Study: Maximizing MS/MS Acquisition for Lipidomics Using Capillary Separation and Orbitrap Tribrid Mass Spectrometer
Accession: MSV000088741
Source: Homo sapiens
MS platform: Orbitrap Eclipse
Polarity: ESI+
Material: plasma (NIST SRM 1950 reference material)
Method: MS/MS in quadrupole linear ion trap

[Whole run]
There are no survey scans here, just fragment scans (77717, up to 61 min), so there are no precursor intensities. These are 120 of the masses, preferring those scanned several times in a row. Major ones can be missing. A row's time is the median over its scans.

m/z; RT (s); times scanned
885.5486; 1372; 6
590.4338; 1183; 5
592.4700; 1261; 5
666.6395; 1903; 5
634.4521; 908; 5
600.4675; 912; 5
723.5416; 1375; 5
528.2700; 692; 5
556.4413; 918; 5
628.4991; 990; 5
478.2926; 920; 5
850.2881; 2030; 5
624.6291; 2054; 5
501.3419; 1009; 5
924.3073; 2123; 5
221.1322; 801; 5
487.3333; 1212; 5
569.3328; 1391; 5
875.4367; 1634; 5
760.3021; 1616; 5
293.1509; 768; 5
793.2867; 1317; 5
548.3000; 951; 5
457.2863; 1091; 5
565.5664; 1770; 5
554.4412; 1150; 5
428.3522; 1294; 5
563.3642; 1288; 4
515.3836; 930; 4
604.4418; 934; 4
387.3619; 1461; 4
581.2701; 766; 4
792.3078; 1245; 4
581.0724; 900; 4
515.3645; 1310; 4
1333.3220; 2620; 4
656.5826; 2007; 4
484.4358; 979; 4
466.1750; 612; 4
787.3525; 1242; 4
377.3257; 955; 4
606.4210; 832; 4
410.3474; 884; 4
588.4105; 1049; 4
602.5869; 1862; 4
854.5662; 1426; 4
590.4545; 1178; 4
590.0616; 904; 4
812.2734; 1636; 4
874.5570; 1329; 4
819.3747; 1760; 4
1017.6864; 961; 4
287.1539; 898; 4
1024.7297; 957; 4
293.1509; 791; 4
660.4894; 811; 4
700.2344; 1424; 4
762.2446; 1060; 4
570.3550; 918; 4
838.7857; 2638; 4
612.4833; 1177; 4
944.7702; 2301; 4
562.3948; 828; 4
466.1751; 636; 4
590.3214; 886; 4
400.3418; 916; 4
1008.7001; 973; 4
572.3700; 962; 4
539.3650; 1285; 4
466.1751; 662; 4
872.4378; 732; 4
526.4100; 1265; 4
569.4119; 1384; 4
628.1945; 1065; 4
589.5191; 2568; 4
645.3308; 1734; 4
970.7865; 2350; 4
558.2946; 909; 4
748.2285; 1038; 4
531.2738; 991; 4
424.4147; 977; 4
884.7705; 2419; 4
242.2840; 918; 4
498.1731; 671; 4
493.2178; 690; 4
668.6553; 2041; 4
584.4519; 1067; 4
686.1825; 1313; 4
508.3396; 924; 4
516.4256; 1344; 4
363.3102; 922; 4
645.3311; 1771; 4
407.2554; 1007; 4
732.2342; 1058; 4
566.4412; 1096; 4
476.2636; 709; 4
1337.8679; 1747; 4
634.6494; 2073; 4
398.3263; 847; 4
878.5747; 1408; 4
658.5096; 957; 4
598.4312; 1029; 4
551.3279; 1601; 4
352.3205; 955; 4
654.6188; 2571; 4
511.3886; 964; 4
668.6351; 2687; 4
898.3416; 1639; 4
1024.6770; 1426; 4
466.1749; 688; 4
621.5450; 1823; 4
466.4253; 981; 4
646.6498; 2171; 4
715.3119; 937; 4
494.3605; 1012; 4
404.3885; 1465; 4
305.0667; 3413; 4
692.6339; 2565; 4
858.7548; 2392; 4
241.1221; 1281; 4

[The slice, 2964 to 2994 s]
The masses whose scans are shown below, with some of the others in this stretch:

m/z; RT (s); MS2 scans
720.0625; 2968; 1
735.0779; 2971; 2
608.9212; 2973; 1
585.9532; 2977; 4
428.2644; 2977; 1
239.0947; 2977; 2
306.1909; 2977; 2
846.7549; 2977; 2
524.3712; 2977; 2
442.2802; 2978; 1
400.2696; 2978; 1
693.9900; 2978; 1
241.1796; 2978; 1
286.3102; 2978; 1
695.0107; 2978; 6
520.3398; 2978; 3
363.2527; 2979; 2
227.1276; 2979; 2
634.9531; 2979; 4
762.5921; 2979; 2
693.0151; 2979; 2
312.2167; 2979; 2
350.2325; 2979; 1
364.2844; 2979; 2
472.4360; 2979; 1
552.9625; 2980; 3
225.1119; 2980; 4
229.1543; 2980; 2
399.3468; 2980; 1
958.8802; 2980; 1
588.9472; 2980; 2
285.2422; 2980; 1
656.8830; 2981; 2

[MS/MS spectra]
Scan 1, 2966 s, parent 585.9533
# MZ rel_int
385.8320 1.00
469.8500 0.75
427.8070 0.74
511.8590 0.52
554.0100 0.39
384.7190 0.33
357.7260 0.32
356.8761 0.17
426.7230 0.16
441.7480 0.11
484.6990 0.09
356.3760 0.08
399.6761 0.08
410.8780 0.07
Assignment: Reads as inorganic or metal-containing ion.

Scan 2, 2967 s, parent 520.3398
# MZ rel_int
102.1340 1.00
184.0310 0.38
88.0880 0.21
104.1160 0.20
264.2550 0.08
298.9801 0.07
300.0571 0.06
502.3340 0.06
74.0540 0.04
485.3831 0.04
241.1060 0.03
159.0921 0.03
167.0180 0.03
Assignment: Ion formula probably C26H51NO7P+. Some main peaks are unassigned, so the spectrum may be mixed.

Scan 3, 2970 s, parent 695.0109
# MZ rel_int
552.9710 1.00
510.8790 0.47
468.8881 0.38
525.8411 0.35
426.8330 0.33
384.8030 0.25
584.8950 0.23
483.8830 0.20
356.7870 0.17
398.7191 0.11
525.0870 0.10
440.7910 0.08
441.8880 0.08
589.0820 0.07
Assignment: Reads as inorganic or metal-containing ion.

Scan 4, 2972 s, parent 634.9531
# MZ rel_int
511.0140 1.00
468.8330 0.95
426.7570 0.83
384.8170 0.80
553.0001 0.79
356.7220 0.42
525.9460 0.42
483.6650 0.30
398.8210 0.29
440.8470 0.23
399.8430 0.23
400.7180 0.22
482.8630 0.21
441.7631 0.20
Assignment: Reads as inorganic or metal-containing ion.

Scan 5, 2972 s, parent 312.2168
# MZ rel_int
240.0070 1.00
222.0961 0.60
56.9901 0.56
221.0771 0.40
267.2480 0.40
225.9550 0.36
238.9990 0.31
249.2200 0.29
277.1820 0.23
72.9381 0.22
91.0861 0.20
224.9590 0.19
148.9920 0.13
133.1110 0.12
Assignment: Ion formula probably C17H30NO4+. Some main peaks are unassigned, so the spectrum may be mixed.

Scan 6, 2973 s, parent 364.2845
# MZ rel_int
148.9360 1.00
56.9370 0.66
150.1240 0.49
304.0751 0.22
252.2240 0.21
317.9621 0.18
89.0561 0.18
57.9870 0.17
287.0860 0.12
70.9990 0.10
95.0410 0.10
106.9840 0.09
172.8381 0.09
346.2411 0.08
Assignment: Ion formula probably C22H38NO3+. Some main peaks are unassigned, so the spectrum may be mixed.

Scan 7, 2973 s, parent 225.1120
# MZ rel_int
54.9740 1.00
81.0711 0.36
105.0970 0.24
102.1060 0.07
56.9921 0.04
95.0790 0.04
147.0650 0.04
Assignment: Composition C12H17O4+; not identified further. A better scan would help confirm this.

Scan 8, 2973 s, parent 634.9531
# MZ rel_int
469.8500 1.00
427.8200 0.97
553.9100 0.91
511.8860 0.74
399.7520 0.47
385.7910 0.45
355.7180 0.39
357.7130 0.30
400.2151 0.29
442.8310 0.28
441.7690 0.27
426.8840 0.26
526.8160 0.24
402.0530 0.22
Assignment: Reads as inorganic or metal-containing ion.

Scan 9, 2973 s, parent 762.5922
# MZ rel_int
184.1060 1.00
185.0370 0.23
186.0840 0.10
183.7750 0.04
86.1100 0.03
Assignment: Ion formula probably C42H83NO8P+. The selected precursor is its M+2 isotope peak.

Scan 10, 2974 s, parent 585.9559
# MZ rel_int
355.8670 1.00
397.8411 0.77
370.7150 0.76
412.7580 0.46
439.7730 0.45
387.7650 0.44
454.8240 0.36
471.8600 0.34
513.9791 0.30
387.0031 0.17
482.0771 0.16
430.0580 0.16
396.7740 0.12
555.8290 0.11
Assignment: Reads as inorganic or metal-containing ion.

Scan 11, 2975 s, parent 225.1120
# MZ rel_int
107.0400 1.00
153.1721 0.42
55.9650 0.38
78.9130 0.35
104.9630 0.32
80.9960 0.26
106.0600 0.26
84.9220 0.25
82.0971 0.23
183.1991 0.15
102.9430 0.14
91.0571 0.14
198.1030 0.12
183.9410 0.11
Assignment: Composition C12H17O4+; not identified further. A better scan would help confirm this. Some main peaks are unassigned, so the spectrum may be mixed.

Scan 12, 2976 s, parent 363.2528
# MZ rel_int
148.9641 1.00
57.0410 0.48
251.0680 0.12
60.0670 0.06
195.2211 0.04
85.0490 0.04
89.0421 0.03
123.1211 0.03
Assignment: Composition C22H35O4+; not identified further. A better scan would help confirm this. Some main peaks are unassigned, so the spectrum may be mixed.

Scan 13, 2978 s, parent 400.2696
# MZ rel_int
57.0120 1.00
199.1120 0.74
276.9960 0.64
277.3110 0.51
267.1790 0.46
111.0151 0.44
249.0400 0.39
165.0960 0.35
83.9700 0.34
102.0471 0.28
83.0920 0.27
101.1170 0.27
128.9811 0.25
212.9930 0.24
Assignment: Ion formula probably C21H38NO6+. Some main peaks are unassigned, so the spectrum may be mixed.

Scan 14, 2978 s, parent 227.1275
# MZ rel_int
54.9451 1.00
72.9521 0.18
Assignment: Composition C12H19O4+; not identified further. A better scan would help confirm this. Some main peaks are unassigned, so the spectrum may be mixed.

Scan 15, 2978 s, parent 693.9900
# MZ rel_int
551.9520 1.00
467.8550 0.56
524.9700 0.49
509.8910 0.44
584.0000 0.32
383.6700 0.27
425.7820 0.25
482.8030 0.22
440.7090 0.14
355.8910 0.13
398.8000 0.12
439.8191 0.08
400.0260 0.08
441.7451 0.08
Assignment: Reads as inorganic or metal-containing ion.

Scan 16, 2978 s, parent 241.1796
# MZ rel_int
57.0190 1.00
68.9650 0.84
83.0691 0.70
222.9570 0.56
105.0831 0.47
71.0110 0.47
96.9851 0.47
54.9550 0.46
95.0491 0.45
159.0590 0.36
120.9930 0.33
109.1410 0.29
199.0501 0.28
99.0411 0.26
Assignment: Formula: undetermined. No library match.

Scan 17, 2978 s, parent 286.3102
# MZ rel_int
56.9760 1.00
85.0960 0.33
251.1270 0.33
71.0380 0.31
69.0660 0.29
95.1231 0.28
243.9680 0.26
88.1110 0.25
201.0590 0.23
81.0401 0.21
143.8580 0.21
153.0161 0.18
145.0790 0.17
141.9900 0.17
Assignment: Ion formula probably C18H40NO+. Some main peaks are unassigned, so the spectrum may be mixed.

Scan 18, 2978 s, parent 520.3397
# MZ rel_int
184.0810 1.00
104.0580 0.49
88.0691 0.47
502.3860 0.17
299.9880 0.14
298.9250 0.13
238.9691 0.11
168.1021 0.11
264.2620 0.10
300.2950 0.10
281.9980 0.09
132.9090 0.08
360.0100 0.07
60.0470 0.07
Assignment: Ion formula probably C26H51NO7P+.

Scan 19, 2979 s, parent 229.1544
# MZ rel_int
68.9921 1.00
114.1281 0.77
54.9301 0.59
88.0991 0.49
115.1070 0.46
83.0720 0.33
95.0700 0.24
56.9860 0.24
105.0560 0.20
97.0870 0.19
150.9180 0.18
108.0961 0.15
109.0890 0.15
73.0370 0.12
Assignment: Ion formula probably C11H21N2O3+. A better scan would help confirm this.

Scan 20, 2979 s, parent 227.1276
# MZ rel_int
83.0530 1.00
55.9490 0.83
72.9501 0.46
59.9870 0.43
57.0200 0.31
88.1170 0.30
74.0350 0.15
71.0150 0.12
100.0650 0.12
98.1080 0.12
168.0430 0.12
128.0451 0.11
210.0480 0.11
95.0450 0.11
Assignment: Composition C12H19O4+; not identified further. A better scan would help confirm this. Some main peaks are unassigned, so the spectrum may be mixed.

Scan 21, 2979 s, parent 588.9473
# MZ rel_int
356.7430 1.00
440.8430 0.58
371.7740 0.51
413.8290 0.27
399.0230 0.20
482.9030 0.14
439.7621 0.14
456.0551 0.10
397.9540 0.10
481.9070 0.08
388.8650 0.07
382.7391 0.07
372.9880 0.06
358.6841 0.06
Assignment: Reads as inorganic or metal-containing ion.

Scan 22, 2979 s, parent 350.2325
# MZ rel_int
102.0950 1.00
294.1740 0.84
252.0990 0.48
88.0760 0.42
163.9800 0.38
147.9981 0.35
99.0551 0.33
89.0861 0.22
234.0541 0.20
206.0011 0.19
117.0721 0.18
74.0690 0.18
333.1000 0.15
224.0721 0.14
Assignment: Ion formula probably C20H32NO4+. Some main peaks are unassigned, so the spectrum may be mixed.

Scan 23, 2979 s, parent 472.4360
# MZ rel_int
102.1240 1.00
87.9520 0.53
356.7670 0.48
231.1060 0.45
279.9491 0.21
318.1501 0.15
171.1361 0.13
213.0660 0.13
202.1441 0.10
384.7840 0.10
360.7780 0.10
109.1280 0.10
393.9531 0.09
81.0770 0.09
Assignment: Ion formula probably C28H58NO4+. Some main peaks are unassigned, so the spectrum may be mixed.

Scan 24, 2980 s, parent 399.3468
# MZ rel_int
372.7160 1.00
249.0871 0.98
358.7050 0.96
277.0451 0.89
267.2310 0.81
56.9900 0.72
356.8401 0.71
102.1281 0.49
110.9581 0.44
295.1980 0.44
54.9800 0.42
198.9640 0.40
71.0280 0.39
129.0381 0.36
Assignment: Ion formula probably C24H47O4+. Some main peaks are unassigned, so the spectrum may be mixed.

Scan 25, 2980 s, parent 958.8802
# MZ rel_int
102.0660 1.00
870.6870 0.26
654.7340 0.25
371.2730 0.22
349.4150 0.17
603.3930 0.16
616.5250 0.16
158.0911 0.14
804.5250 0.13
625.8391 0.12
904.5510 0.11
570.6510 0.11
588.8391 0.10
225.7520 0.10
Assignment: Ion formula probably C61H116NO6+.

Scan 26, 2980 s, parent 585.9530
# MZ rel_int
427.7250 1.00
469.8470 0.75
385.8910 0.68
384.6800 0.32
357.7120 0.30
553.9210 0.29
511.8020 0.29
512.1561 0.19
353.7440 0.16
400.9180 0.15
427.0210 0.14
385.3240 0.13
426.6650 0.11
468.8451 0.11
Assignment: Reads as inorganic or metal-containing ion.

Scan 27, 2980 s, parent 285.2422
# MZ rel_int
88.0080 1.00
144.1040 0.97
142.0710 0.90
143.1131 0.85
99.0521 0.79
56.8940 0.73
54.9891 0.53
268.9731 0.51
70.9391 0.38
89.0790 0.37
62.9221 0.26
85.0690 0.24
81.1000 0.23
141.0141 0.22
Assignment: Formula: undetermined. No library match.

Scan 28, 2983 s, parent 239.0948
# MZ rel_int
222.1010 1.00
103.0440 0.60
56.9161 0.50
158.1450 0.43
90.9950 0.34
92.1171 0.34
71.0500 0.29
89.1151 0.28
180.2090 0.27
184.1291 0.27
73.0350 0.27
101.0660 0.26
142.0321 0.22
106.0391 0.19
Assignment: Formula: undetermined. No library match.

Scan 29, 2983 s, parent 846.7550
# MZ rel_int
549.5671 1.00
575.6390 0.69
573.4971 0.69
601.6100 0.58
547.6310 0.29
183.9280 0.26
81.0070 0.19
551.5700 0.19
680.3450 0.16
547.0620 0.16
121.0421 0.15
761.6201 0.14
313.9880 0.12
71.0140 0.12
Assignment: Ion formula probably C53H100NO6+.

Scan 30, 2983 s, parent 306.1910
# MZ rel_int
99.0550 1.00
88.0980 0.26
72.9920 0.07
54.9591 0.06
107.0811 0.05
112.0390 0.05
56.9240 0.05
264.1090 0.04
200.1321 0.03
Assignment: Ion formula probably C14H28NO6+. A better scan would help confirm this. Some main peaks are unassigned, so the spectrum may be mixed.

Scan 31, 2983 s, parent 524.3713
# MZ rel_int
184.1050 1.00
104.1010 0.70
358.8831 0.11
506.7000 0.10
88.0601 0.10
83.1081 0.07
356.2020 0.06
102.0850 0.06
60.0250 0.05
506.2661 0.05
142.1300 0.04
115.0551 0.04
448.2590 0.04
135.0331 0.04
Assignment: Ion formula probably C26H55NO7P+. A better scan would help confirm this. Some main peaks are unassigned, so the spectrum may be mixed.

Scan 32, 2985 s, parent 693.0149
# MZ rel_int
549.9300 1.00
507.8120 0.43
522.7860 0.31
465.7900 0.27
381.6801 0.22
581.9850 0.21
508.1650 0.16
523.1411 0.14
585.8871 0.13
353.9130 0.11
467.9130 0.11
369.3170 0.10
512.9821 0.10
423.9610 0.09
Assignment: Reads as inorganic or metal-containing ion.

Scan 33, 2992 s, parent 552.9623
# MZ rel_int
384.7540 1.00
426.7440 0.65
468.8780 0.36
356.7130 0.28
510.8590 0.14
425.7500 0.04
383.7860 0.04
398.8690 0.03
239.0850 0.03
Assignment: Reads as inorganic or metal-containing ion.

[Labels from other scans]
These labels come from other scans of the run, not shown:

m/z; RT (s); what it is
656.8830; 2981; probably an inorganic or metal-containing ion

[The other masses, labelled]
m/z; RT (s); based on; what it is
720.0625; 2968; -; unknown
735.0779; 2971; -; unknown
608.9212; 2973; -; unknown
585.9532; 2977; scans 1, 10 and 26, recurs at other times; probably an inorganic or metal-containing ion (perhaps background, or a peak's tail)
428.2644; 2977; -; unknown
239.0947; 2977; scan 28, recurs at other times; unknown (perhaps background, or a peak's tail)
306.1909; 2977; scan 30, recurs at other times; tentatively C14H28NO6+ (the spectrum may be mixed) (perhaps background, or a peak's tail)
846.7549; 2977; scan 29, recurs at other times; tentatively C53H100NO6+ (perhaps background, or a peak's tail)
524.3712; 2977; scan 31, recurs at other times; tentatively C26H55NO7P+ (the spectrum may be mixed) (perhaps background, or a peak's tail)
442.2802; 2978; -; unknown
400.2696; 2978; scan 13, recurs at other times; tentatively C21H38NO6+ (the spectrum may be mixed) (perhaps background, or a peak's tail)
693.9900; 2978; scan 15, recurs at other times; probably an inorganic or metal-containing ion (perhaps background, or a peak's tail)
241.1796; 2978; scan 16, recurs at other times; unknown (perhaps background, or a peak's tail)
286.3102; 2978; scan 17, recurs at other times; tentatively C18H40NO+ (the spectrum may be mixed) (perhaps background, or a peak's tail)
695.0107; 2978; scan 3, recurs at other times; probably an inorganic or metal-containing ion (perhaps background, or a peak's tail)
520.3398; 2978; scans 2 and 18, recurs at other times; tentatively C26H51NO7P+ (the spectrum may be mixed) (perhaps background, or a peak's tail)
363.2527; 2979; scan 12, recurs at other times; probably C22H35O4+ (the spectrum may be mixed) (perhaps background, or a peak's tail)
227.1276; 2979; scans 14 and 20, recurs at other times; probably C12H19O4+ (the spectrum may be mixed) (perhaps background, or a peak's tail)
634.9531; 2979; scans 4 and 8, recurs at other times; probably an inorganic or metal-containing ion (perhaps background, or a peak's tail)
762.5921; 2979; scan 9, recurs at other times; perhaps an isotope peak of C42H83NO8P+ (perhaps background, or a peak's tail)
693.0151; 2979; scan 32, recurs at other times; probably an inorganic or metal-containing ion (perhaps background, or a peak's tail)
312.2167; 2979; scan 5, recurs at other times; tentatively C17H30NO4+ (the spectrum may be mixed) (perhaps background, or a peak's tail)
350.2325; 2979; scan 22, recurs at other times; tentatively C20H32NO4+ (the spectrum may be mixed) (perhaps background, or a peak's tail)
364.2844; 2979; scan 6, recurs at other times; tentatively C22H38NO3+ (the spectrum may be mixed) (perhaps background, or a peak's tail)
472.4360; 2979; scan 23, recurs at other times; tentatively C28H58NO4+ (the spectrum may be mixed) (perhaps background, or a peak's tail)
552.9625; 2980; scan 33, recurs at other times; probably an inorganic or metal-containing ion (perhaps background, or a peak's tail)
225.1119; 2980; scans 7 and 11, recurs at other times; probably C12H17O4+ (perhaps background, or a peak's tail)
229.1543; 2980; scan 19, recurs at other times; tentatively C11H21N2O3+ (perhaps background, or a peak's tail)
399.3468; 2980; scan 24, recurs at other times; tentatively C24H47O4+ (the spectrum may be mixed) (perhaps background, or a peak's tail)
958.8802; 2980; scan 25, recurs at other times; tentatively C61H116NO6+ (perhaps background, or a peak's tail)
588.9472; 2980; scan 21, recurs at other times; probably an inorganic or metal-containing ion (perhaps background, or a peak's tail)
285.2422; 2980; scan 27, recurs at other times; unknown (perhaps background, or a peak's tail)